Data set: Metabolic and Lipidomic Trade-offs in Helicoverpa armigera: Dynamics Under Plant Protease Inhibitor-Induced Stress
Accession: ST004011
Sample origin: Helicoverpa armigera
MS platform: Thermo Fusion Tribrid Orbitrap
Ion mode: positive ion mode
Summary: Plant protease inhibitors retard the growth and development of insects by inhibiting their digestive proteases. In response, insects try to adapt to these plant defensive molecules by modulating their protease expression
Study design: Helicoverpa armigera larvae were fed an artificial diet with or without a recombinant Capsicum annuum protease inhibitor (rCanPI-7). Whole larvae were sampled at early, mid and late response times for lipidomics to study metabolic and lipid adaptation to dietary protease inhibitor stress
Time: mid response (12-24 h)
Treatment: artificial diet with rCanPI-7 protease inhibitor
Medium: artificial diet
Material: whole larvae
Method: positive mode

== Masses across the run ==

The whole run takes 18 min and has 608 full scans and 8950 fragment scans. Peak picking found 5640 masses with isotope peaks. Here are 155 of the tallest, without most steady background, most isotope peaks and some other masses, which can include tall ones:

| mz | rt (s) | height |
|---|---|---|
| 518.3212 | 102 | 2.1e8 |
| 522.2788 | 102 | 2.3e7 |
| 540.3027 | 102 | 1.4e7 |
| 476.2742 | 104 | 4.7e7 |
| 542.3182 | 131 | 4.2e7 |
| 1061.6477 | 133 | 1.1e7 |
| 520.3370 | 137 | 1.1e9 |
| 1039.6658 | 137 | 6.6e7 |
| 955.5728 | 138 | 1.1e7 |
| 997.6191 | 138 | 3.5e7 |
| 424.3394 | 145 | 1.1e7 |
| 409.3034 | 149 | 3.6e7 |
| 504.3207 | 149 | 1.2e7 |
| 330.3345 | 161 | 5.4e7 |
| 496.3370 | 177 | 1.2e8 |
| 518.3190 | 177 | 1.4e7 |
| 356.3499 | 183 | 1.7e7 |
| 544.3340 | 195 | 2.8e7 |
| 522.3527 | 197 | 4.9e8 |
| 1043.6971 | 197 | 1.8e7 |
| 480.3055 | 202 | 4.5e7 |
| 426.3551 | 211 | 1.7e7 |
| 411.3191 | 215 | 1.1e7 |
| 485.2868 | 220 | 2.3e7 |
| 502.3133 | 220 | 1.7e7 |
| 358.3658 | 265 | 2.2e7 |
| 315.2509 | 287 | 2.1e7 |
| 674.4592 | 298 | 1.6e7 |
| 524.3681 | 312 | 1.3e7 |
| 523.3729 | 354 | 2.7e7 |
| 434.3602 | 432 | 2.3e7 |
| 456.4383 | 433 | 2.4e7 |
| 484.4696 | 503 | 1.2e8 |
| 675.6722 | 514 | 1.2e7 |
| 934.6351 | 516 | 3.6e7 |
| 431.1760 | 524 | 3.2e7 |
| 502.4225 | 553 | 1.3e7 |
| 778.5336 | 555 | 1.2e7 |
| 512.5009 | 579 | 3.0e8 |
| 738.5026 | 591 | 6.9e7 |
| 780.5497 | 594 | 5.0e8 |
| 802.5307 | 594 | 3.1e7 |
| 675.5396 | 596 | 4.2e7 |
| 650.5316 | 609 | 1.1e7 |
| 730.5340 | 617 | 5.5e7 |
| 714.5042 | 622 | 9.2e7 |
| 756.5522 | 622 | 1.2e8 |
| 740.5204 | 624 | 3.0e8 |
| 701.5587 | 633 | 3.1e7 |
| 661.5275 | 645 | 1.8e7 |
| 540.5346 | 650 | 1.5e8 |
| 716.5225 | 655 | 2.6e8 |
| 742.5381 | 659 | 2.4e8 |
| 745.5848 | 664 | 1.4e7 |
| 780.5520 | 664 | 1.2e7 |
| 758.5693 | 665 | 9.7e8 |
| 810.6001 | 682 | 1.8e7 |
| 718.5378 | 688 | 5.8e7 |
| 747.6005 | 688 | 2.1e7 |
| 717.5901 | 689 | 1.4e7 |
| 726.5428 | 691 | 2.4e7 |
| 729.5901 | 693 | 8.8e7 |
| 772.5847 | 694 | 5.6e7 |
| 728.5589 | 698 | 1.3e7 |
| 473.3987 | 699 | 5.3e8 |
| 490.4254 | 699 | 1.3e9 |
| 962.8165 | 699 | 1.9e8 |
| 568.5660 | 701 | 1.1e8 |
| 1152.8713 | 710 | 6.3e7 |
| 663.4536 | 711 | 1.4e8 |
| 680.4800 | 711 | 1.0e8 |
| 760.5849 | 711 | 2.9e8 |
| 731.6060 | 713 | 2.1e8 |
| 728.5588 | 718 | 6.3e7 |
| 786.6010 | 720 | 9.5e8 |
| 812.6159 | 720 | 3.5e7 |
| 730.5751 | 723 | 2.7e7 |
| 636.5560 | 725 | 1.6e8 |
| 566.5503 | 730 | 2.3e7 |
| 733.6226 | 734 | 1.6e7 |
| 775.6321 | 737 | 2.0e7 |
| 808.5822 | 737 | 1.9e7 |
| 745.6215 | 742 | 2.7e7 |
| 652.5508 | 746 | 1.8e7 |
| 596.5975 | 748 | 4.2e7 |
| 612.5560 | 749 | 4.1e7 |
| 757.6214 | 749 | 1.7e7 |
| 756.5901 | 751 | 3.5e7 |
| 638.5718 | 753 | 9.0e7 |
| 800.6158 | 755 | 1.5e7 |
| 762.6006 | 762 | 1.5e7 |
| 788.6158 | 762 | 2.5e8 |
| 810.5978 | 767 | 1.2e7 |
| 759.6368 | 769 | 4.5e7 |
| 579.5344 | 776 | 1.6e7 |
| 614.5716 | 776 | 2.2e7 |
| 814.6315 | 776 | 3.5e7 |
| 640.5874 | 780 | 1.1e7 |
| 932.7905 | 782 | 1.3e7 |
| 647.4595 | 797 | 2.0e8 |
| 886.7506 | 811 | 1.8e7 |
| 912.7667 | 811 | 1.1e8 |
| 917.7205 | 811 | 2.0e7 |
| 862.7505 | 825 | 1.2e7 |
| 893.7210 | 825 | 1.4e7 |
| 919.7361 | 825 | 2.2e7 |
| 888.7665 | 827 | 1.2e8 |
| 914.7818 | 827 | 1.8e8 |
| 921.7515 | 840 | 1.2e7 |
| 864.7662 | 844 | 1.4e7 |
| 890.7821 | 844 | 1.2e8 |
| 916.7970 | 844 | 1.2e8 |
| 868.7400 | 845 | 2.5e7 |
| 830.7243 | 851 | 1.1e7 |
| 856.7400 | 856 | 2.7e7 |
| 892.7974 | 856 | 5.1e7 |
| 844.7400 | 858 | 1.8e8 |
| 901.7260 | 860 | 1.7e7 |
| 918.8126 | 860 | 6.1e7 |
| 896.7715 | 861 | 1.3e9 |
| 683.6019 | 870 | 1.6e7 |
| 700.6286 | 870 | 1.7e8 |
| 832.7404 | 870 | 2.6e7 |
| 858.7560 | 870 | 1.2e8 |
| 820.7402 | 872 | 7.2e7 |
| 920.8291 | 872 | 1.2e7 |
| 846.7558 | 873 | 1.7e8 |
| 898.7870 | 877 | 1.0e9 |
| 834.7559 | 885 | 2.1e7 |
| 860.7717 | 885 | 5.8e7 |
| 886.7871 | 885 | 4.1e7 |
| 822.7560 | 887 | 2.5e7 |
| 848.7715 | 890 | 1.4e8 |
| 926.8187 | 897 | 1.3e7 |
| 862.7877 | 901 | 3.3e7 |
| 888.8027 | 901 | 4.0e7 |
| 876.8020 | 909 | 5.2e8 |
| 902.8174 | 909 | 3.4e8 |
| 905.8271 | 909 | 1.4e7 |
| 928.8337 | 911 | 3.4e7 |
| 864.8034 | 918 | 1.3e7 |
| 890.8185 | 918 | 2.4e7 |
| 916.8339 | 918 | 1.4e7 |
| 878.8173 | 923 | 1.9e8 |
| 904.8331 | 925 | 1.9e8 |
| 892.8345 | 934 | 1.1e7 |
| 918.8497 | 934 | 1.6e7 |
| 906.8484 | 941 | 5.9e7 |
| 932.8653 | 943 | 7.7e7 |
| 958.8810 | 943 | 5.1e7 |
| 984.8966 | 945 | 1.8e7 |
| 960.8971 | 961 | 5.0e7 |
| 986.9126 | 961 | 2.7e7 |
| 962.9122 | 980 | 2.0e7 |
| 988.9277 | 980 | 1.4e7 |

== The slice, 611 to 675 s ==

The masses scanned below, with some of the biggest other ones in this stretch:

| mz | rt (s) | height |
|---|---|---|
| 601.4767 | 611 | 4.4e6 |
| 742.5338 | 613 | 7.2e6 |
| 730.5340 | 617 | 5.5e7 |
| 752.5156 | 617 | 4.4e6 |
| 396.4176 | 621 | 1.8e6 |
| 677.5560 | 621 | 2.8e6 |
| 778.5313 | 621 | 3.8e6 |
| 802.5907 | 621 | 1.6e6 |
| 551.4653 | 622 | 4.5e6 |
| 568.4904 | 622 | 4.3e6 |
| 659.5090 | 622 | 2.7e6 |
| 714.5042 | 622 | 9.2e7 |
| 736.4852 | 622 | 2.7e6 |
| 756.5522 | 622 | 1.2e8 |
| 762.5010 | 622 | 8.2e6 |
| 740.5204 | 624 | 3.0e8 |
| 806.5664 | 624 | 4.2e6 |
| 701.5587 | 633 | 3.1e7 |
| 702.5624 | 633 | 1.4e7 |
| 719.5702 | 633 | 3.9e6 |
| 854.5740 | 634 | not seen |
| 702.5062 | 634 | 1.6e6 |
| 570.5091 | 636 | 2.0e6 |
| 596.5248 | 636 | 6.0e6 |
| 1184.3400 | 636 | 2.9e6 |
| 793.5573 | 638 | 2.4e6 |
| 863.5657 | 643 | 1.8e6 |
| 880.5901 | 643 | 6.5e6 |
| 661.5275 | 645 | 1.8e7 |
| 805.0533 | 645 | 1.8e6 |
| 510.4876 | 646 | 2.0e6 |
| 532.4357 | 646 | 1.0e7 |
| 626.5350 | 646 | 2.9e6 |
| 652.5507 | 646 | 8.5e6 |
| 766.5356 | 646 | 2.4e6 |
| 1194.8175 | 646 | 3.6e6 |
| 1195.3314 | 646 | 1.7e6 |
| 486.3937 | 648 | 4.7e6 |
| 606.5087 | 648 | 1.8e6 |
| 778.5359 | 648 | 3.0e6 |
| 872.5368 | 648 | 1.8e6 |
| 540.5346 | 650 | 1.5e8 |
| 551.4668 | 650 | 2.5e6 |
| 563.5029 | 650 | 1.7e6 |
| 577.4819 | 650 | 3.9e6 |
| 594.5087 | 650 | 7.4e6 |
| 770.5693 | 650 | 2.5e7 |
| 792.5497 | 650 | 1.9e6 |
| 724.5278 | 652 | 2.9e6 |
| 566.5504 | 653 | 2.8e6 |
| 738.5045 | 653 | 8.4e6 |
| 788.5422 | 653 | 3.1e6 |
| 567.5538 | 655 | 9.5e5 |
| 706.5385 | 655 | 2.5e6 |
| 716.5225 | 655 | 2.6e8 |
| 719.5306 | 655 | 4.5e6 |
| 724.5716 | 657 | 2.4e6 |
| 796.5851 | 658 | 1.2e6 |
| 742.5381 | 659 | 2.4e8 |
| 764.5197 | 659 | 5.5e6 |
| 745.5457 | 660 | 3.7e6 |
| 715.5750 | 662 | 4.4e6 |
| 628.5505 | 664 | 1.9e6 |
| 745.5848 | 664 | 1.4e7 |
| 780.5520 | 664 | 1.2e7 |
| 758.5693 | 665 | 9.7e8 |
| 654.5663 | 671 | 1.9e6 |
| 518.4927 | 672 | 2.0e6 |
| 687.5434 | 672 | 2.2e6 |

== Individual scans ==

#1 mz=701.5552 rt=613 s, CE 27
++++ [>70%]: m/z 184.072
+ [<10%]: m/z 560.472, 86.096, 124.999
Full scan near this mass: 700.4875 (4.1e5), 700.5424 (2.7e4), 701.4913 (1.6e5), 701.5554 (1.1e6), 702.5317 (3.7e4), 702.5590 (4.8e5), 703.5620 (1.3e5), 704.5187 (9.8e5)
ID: Lipid SM 34:2;O2 (C39H77N2O6P, [M+H]+); chains and positions are not fixed. Confidence 1.00.

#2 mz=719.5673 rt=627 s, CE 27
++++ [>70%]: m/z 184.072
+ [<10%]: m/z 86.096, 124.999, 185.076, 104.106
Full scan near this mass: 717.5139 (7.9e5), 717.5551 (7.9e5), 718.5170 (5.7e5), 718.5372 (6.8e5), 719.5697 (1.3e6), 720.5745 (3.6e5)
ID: C39H80N2O7P+; most likely C39H79N2O7P as [M+H]+. No structure assigned. A better scan would help confirm this. Confidence 0.81.

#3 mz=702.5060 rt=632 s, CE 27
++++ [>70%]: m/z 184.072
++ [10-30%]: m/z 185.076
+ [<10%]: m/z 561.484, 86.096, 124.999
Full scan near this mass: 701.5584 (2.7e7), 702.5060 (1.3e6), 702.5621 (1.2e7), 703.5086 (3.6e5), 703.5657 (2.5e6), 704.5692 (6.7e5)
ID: Assigned ions: 561.484 C36H65O4+, 184.072 C5H15NO4P+. Composition C38H73NO8P+; not identified further. Confidence 0.99. Class: Glycerophospholipids.

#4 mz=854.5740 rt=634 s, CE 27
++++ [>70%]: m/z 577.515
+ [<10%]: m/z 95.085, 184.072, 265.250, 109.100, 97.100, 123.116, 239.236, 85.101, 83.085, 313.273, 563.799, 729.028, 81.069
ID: Fragment formulas: 577.515 C37H69O4+, 95.085 C7H11+. C43H85NO13P+; most likely C43H81O13P as [M+NH4]+. No structure assigned. Confidence 0.97. Class: Glycerophospholipids.

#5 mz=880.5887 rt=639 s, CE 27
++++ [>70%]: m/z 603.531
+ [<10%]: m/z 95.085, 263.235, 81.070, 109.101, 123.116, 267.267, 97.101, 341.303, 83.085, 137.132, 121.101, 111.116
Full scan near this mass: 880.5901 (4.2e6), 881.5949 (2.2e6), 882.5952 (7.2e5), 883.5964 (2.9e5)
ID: C45H87NO13P+; most likely C45H83O13P as [M+NH4]+. No structure assigned. Confidence 0.98. Class: Glycerophospholipids.

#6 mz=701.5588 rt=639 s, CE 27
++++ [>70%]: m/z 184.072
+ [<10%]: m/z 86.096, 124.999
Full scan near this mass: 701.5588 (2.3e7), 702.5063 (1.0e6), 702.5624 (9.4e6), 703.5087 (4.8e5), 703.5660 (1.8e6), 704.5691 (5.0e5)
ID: C39H78N2O6P+; most likely C39H77N2O6P as [M+H]+. No structure assigned. Confidence 0.99. Class: Sphingolipids.

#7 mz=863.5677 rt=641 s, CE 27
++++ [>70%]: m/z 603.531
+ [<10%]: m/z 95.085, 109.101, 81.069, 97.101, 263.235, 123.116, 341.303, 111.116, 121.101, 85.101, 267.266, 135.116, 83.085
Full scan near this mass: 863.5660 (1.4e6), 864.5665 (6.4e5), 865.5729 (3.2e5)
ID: Appears at about the same time as scan 5, and together they fit one molecule, C45H83O13P, as [M+NH4]+ there and [M+H]+ here. Assigned ions: 603.531 C39H71O4+, 95.085 C7H11+. Tentatively the lipid PI 36:2 (C45H83O13P, [M+H]+). Confidence 0.57.

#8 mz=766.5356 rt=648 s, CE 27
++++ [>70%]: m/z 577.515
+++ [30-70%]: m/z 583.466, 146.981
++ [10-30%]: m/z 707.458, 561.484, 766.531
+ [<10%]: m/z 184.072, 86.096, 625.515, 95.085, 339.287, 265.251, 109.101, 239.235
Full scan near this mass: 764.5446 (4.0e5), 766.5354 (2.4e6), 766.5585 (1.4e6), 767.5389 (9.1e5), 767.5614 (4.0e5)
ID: Assigned product ions: 707.458 C38H69NaO8P+, 146.981 C2H5NaO4P+, 86.096 C5H12N+. Composition C41H78NNaO8P+; not identified further. Confidence 0.97. Class: Glycerophospholipids.

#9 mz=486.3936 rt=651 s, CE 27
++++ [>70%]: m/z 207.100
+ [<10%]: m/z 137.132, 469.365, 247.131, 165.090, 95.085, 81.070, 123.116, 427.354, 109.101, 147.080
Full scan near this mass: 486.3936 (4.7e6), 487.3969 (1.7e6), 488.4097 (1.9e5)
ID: Peaks explained: 469.365 C31H49O3+, 247.131 C15H19O3+, 207.100 C12H15O3+, 137.132 C10H17+. C31H52NO3+; most likely C31H48O3 as [M+NH4]+. No structure assigned. Confidence 0.97. Class: Prenol lipids.
Structure candidates for C31H48O3 [M+NH4]+, most likely first:
CC(=O)Oc1c(C)c(C)c2c(c1C)CCC(C)(CCCC(C)CCC=C(C)CCC=C(C)C)O2 (in silico) (0.21)
none of these (0.79)

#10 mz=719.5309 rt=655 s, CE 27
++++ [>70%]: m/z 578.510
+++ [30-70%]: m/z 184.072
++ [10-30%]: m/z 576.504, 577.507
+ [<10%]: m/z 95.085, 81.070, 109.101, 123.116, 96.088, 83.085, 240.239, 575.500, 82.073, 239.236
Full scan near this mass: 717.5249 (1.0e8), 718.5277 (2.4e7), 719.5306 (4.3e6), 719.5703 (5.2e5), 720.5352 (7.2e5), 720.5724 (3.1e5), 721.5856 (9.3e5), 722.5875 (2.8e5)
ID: Composition C38H76N2O8P+; not identified further. This ion alone may not settle the call. Confidence 0.91.

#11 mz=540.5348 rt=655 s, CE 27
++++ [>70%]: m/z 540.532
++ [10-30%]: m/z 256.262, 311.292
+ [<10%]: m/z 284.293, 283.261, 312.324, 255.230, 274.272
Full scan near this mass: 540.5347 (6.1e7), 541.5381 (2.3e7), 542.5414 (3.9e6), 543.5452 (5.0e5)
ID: Fragment formulas: 311.292 C20H39O2+, 256.262 C16H34NO+. Composition C34H70NO3+; not identified further. Confidence 0.99.

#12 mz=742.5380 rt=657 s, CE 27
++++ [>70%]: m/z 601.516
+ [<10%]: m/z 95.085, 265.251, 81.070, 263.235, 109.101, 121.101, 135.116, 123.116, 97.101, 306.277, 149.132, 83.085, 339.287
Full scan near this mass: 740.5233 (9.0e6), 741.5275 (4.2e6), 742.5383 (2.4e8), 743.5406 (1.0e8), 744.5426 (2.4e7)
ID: Peaks explained: 601.516 C39H69O4+, 265.251 C18H33O+, 95.085 C7H11+. Composition C41H77NO8P+; not identified further. Confidence 0.99. Class: Glycerophospholipids.

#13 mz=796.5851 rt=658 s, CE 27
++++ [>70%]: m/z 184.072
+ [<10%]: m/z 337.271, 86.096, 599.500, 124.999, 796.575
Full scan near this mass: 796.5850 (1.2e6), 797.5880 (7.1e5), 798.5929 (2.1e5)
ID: Peaks explained: 337.271 C21H37O3+, 184.072 C5H15NO4P+. C45H83NO8P+; most likely C45H82NO8P as [M+H]+. No structure assigned. Confidence 0.91. Class: Glycerophospholipids.

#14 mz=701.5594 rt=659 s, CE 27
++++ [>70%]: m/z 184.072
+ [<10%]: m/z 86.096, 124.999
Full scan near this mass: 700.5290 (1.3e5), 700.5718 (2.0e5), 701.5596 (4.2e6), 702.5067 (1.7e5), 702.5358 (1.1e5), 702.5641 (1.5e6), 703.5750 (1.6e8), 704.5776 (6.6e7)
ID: C39H78N2O6P+; most likely C39H77N2O6P as [M+H]+. No structure assigned. Confidence 0.99. Class: Sphingolipids.

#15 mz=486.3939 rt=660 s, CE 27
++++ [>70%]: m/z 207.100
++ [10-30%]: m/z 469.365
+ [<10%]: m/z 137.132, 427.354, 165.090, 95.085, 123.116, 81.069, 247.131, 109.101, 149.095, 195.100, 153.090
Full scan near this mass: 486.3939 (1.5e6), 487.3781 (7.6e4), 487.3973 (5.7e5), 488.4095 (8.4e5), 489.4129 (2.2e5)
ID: Assigned ions: 469.365 C31H49O3+, 207.100 C12H15O3+, 137.132 C10H17+. C31H52NO3+; most likely C31H48O3 as [M+NH4]+. No structure assigned. Confidence 0.97. Class: Prenol lipids.
Structure candidates for C31H48O3 [M+NH4]+, most likely first:
CC(=O)Oc1c(C)c(C)c2c(c1C)CCC(C)(CCCC(C)CCC=C(C)CCC=C(C)C)O2 (in silico) (0.21)
none of these (0.79)

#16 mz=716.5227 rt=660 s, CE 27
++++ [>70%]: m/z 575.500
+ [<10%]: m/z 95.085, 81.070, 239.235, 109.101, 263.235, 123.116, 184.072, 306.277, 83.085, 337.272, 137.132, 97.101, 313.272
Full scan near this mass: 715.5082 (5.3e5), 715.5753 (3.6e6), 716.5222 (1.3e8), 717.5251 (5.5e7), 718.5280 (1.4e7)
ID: Peaks explained: 575.500 C37H67O4+, 95.085 C7H11+. Composition C39H75NO8P+; not identified further. Confidence 1.00. Class: Glycerophospholipids.

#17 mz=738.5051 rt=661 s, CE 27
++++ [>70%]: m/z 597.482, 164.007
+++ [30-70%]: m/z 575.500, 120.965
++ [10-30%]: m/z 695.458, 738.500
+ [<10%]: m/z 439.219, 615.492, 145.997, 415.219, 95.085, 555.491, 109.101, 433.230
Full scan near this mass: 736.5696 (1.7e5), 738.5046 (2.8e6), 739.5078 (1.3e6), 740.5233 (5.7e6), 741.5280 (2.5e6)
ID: C39H74NNaO8P+; most likely C39H74NO8P as [M+Na]+. No structure assigned. Confidence 0.94. Class: Glycerophospholipids.

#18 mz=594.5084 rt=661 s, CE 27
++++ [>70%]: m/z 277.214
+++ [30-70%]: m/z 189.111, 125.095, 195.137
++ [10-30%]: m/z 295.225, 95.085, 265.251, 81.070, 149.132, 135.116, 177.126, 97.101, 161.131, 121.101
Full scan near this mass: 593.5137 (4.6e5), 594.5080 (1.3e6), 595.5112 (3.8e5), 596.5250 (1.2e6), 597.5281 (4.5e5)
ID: Assigned ions: 277.214 C18H29O2+, 189.111 C9H17O4+, 125.095 C8H13O+. C36H68NO5+; most likely C36H64O5 as [M+NH4]+. No structure assigned. Confidence 0.91.

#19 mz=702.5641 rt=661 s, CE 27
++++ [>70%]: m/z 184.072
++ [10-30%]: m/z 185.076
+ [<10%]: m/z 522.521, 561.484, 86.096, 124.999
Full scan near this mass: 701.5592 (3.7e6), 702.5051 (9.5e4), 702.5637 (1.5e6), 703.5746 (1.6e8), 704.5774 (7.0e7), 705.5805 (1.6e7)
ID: Probably SM 34:2;O2, C39H77N2O6P, as [M+H]+. The selected precursor is its M+1 isotope peak. Confidence 0.80.

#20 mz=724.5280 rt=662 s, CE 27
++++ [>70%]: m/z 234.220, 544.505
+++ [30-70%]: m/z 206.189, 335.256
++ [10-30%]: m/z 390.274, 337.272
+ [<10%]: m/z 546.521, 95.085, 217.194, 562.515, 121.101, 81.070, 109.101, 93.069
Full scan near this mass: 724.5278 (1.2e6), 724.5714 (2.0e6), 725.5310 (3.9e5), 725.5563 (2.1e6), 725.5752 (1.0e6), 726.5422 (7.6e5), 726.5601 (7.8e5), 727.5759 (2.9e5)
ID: Fragments: 544.505 C36H66NO2+, 335.256 C21H35O3+, 234.220 C16H28N+, 206.189 C14H24N+. Best ion formula, uncertain: C41H75NO7P+. Confidence 0.55. The spectrum may be mixed.

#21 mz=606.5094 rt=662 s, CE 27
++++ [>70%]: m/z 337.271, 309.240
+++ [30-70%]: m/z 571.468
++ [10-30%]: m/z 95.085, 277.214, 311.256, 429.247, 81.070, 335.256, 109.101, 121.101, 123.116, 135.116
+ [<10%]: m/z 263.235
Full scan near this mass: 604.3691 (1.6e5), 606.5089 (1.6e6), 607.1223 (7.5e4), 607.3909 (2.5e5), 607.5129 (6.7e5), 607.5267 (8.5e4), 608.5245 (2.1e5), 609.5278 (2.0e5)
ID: Peaks explained: 337.271 C21H37O3+, 309.240 C19H33O3+. Best ion formula, uncertain: C37H68NO5+.

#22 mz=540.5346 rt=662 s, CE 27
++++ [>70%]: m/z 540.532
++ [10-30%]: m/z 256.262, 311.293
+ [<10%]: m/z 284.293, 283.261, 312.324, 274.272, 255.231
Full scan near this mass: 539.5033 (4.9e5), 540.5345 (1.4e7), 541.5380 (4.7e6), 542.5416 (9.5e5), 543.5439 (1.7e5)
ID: Peaks explained: 312.324 C20H42NO+, 311.293 C20H39O2+, 284.293 C18H38NO+, 283.261 C18H35O2+, 274.272 C16H36NO2+, 256.262 C16H34NO+. Composition C34H70NO3+; not identified further. Confidence 0.99.

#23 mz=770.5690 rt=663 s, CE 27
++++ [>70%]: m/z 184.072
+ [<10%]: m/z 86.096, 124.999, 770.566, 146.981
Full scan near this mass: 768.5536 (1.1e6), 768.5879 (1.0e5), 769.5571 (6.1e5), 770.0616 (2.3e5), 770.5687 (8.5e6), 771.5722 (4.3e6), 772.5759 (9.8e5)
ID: C43H81NO8P+; most likely C43H80NO8P as [M+H]+. No structure assigned. Confidence 0.98. Class: Glycerophospholipids.

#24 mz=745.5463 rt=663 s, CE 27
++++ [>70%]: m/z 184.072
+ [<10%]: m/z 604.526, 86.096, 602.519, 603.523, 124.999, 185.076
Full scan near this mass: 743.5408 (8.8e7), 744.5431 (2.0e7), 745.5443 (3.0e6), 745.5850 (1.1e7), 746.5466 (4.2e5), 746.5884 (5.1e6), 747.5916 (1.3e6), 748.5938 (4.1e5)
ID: Best ion formula, uncertain: C40H78N2O8P+. This ion alone may not settle the call. Confidence 0.69. The spectrum may be mixed.

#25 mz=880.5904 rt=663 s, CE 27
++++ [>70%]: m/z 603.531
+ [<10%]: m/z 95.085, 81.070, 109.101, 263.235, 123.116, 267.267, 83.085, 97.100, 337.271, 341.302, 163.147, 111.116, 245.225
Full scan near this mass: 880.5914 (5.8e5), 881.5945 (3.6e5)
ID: This mass peaks at the same time as that of scan 7, and the two masses fit one molecule, C45H83O13P, as [M+H]+ there and [M+NH4]+ here. That would make the ion C45H87NO13P+.

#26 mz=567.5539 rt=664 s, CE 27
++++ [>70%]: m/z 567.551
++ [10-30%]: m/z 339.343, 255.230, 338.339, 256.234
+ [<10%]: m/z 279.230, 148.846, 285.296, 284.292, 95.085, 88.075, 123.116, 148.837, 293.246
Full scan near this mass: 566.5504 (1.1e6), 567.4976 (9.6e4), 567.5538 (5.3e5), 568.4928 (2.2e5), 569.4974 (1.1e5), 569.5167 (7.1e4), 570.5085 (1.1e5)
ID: Best ion formula, uncertain: C36H72NO3+. The selected precursor is its M+1 isotope peak.

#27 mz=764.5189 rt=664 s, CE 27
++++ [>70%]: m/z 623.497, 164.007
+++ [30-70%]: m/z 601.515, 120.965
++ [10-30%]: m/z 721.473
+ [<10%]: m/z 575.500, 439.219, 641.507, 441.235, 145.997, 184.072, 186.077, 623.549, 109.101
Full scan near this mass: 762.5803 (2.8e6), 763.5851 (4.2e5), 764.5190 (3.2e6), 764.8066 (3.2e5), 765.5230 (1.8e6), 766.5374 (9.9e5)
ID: Fragment formulas: 721.473 C39H71NaO8P+, 164.007 C2H8NNaO4P+. C41H76NNaO8P+; most likely C41H76NO8P as [M+Na]+. No structure assigned. Confidence 0.98. Class: Glycerophospholipids.

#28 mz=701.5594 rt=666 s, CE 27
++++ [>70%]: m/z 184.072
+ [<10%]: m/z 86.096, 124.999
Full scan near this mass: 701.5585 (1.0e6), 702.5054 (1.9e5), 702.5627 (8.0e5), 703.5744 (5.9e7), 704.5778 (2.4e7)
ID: C39H78N2O6P+; most likely C39H77N2O6P as [M+H]+. No structure assigned. Confidence 0.99. Class: Sphingolipids.

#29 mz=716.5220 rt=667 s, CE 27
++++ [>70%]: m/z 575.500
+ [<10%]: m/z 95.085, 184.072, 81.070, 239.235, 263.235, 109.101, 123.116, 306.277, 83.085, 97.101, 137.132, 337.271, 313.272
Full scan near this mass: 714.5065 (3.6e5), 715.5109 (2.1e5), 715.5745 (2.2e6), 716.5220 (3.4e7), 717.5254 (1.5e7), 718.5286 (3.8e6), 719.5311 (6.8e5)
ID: Elutes with scan 17, and together they fit one molecule, C39H74NO8P, as [M+Na]+ there and [M+H]+ here. That would make the ion C39H75NO8P+.

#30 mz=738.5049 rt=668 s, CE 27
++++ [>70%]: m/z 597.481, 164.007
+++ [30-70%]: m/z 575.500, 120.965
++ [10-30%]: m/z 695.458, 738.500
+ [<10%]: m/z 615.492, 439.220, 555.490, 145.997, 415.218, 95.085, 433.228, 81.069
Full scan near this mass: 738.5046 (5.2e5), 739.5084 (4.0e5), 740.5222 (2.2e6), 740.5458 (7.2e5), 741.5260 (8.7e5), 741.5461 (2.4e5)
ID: Fragments: 695.458 C37H69NaO8P+, 164.007 C2H8NNaO4P+. C39H74NNaO8P+; most likely C39H74NO8P as [M+Na]+. No structure assigned. Confidence 0.94. Class: Glycerophospholipids.

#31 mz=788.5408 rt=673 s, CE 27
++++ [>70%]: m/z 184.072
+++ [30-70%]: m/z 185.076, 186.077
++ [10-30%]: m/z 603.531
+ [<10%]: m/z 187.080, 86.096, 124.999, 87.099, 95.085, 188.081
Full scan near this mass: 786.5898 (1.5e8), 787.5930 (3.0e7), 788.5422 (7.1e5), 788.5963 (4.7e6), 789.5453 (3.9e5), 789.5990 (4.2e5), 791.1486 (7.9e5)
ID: C42H79NO10P+; most likely C42H78NO10P as [M+H]+. No structure assigned. Confidence 0.93. Class: Glycerophospholipids. A better scan would help confirm this. The spectrum may be mixed.

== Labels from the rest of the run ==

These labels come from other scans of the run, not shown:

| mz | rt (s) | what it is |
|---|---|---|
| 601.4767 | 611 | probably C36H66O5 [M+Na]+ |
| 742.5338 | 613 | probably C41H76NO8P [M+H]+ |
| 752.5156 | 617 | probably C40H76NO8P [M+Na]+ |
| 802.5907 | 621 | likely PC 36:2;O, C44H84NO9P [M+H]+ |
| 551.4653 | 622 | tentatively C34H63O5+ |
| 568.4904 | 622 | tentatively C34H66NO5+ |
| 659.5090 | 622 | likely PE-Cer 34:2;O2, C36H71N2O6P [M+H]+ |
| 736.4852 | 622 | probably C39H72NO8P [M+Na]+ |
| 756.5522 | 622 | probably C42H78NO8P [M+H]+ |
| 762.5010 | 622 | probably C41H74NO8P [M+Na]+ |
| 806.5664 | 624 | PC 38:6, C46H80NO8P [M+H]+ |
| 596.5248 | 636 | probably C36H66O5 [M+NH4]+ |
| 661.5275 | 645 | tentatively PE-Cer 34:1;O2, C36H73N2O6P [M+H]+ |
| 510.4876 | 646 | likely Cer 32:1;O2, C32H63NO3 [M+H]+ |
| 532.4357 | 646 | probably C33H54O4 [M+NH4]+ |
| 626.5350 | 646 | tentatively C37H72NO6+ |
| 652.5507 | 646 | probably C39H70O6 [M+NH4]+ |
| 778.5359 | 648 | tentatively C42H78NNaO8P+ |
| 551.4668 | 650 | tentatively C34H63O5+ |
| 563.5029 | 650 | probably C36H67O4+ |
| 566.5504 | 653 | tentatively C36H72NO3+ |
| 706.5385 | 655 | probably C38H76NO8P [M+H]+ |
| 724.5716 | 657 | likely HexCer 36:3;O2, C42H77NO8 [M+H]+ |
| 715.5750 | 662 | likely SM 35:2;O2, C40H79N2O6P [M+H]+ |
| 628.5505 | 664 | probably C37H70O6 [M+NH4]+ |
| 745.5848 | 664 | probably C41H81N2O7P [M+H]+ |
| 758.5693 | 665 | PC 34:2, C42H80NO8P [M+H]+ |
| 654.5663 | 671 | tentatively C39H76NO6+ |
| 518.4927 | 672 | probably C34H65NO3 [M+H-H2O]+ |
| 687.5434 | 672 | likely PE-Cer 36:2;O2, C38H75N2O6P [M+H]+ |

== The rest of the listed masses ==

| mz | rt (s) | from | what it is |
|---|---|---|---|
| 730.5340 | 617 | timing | probably [M+H]+ of the molecule that gives 752.5156 (C40H76NO8P) |
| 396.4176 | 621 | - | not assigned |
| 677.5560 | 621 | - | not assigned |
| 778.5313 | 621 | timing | probably [M+Na]+ of the molecule that gives 756.5522 (C42H78NO8P) |
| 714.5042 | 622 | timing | probably [M+H]+ of the molecule that gives 736.4852 (C39H72NO8P) |
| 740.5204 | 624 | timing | probably [M+H]+ of the molecule that gives 762.5010 (C41H74NO8P) |
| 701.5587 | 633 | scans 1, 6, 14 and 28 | SM 34:2;O2, C39H77N2O6P [M+H]+ |
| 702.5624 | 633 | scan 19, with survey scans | probably an isotope peak of 701.5587 |
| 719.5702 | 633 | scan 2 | probably C39H79N2O7P [M+H]+ |
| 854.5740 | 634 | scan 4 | probably C43H81O13P [M+NH4]+ (not in the survey scan, so doubtful) |
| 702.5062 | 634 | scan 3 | C38H73NO8P+ |
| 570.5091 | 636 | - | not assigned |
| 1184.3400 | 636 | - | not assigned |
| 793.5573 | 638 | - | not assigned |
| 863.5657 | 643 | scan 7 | tentatively PI 36:2, C45H83O13P [M+H]+ |
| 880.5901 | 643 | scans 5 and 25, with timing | probably [M+NH4]+ of the molecule that gives 863.5657 (tentatively PI 36:2) |
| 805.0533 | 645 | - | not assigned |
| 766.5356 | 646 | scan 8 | C41H78NNaO8P+ |
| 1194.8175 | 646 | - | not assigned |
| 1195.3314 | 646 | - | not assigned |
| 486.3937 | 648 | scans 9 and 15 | probably C31H48O3 [M+NH4]+ |
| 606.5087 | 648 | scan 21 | tentatively C37H68NO5+ |
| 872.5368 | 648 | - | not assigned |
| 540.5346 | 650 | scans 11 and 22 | C34H70NO3+ |
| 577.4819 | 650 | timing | probably [M+H]+ of the molecule that gives 594.5087 (C36H64O5) |
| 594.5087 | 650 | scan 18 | probably C36H64O5 [M+NH4]+ |
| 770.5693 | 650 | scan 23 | probably C43H80NO8P [M+H]+ |
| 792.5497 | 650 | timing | probably [M+Na]+ of the molecule that gives 770.5693 (C43H80NO8P) |
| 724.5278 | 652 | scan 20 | tentatively C41H75NO7P+ (the spectrum may be mixed) |
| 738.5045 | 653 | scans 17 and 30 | probably C39H74NO8P [M+Na]+ |
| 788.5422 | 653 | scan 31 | probably C42H78NO10P [M+H]+ (the spectrum may be mixed) |
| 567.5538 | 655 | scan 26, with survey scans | probably an isotope peak of 566.5504 |
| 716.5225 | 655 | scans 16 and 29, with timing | probably [M+H]+ of the molecule that gives 738.5045 (C39H74NO8P) |
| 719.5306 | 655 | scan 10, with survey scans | probably an isotope peak of 716.5225, and not the ion that its scan alone suggests |
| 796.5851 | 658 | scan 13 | probably C45H82NO8P [M+H]+ |
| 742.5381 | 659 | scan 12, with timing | probably [M+H]+ of the molecule that gives 764.5197 (C41H76NO8P) |
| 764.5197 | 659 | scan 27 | probably C41H76NO8P [M+Na]+ |
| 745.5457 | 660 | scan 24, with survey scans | probably an isotope peak of 742.5381, and not the ion that its scan alone suggests |
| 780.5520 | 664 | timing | probably [M+Na]+ of the molecule that gives 758.5693 (PC 34:2) |

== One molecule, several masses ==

- At 617 s, 2 masses probably come from one molecule, C40H76NO8P: 752.5156 [M+Na]+ and 730.5340 [M+H]+.
- At 622 s, 2 masses probably come from one molecule, C42H78NO8P: 756.5522 [M+H]+ and 778.5313 [M+Na]+.
- At 622 s, 2 masses probably come from one molecule, C41H74NO8P: 762.5010 [M+Na]+ and 740.5204 [M+H]+.
- At 622 s, 2 masses probably come from one molecule, C39H72NO8P: 736.4852 [M+Na]+ and 714.5042 [M+H]+.
- At 643 s, 2 masses probably come from one molecule, tentatively PI 36:2 (C45H83O13P): 863.5657 [M+H]+ and 880.5901 [M+NH4]+.
- At 650 s, 2 masses probably come from one molecule, C43H80NO8P: 770.5693 [M+H]+ and 792.5497 [M+Na]+.
- At 650 s, 2 masses probably come from one molecule, C36H64O5: 594.5087 [M+NH4]+ and 577.4819 [M+H]+.
- At 653 s, 2 masses probably come from one molecule, C39H74NO8P: 738.5045 [M+Na]+ and 716.5225 [M+H]+.
- At 659 s, 2 masses probably come from one molecule, C41H76NO8P: 764.5197 [M+Na]+ and 742.5381 [M+H]+.
- At 665 s, 2 masses probably come from one molecule, PC 34:2 (C42H80NO8P): 758.5693 [M+H]+ and 780.5520 [M+Na]+.